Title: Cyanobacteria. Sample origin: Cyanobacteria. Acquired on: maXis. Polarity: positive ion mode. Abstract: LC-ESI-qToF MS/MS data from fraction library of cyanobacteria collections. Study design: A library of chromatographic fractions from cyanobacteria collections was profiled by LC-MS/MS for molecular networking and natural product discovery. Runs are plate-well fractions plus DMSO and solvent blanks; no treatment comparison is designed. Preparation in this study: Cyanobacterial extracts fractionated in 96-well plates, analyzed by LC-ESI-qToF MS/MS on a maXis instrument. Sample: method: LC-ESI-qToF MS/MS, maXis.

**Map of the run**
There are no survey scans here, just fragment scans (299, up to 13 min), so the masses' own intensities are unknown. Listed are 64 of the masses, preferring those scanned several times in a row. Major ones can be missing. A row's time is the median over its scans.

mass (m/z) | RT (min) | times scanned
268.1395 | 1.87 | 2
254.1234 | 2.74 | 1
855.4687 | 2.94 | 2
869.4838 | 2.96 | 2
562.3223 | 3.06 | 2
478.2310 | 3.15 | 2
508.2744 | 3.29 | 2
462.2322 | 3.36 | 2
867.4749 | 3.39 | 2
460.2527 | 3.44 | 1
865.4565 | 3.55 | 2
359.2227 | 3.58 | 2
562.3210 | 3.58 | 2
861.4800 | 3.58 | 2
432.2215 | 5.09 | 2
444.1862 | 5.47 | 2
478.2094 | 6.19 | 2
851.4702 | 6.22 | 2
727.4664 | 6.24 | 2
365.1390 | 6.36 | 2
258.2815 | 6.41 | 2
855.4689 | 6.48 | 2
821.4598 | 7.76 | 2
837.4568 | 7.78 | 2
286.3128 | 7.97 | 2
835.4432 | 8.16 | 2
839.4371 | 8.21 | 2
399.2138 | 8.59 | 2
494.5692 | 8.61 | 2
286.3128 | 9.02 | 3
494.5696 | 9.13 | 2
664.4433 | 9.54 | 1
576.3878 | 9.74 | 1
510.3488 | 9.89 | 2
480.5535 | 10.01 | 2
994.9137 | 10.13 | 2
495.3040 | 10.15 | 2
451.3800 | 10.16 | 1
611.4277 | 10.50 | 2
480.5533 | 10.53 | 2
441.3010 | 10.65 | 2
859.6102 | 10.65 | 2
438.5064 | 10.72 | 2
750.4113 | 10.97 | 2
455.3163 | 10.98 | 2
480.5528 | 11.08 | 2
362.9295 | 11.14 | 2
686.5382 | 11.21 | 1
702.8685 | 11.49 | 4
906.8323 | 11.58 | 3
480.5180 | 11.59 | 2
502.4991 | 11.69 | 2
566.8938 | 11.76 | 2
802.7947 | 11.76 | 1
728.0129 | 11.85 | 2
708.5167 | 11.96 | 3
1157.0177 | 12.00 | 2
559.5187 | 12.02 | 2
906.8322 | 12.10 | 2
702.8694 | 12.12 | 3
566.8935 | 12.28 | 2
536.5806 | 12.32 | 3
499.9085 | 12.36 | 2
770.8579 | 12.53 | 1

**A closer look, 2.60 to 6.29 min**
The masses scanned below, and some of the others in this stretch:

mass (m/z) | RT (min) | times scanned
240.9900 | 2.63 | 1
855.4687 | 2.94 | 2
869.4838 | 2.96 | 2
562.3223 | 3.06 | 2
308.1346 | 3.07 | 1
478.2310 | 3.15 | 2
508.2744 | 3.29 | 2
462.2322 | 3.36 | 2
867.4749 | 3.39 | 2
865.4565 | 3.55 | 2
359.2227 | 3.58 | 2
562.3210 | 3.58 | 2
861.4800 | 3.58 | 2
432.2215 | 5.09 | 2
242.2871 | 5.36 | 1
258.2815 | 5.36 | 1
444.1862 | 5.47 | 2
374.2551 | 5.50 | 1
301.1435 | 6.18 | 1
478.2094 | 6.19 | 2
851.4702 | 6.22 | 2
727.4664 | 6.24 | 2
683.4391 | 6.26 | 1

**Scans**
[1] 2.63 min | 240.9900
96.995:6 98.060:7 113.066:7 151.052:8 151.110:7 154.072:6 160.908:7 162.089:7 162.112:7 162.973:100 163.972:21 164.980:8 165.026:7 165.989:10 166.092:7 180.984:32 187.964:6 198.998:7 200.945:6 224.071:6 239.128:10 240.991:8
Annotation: Likely inorganic or metal-containing ion. A better scan would help confirm this.

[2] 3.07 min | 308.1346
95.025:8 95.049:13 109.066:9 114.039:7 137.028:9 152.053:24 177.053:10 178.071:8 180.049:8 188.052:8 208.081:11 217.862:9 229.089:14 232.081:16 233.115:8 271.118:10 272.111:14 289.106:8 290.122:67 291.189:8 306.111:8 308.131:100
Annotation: Tentatively CC(=O)NC1C(O)CC(O)(C(=O)O)CC1C(O)C(O)CO (C12H21NO8, [M+H]+).

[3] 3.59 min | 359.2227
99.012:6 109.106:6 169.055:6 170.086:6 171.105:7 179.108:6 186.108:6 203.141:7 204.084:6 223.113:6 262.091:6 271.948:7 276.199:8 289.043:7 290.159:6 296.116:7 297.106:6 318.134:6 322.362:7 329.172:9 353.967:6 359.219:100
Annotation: Best ion formula, uncertain: C22H31O4+.

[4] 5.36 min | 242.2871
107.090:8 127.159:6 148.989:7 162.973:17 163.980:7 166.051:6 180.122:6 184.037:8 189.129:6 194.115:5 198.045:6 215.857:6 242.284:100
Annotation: Best ion formula, uncertain: C16H36N+. A better scan would help confirm this.

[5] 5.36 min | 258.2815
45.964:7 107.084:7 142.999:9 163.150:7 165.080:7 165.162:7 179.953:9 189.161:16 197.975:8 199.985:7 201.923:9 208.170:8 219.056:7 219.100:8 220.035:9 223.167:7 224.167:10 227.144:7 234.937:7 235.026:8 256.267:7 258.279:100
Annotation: Best ion formula, uncertain: C16H36NO+. A better scan would help confirm this.

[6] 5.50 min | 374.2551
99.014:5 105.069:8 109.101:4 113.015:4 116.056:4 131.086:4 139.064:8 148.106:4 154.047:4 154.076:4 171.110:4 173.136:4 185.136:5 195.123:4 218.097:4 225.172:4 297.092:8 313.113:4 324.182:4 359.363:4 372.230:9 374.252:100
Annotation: Best ion formula, uncertain: C23H36NOS+. A better scan would help confirm this.

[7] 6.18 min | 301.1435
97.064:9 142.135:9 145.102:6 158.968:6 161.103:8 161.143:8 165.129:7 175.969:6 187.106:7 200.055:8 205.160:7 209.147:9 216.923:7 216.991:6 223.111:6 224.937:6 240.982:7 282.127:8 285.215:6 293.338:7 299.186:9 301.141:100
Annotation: Best ion formula, uncertain: C16H22NaO4+. This ion alone may not settle the call.

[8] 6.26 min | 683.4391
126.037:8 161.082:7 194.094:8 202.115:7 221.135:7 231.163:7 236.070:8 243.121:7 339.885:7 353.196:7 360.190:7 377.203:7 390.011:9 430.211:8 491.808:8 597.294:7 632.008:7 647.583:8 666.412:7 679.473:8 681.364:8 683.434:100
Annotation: Best ion formula, uncertain: C35H64NaO11+. This ion alone may not settle the call.

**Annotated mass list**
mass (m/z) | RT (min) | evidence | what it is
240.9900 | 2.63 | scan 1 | probably an inorganic or metal-containing ion
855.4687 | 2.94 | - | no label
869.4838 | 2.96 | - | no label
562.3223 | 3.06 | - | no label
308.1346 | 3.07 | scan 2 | tentatively CC(=O)NC1C(O)CC(O)(C(=O)O)CC1C(O)C(O)CO, C12H21NO8 [M+H]+
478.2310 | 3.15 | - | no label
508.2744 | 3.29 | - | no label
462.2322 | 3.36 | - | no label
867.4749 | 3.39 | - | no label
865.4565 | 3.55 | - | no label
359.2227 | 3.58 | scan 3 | tentatively C22H31O4+
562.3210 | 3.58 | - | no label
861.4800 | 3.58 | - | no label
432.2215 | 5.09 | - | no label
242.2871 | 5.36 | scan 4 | tentatively C16H36N+
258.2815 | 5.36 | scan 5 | tentatively C16H36NO+
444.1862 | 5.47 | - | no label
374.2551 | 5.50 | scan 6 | tentatively C23H36NOS+
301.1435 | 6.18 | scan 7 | tentatively C16H22NaO4+
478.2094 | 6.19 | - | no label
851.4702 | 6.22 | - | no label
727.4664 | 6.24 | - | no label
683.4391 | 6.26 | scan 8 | tentatively C35H64NaO11+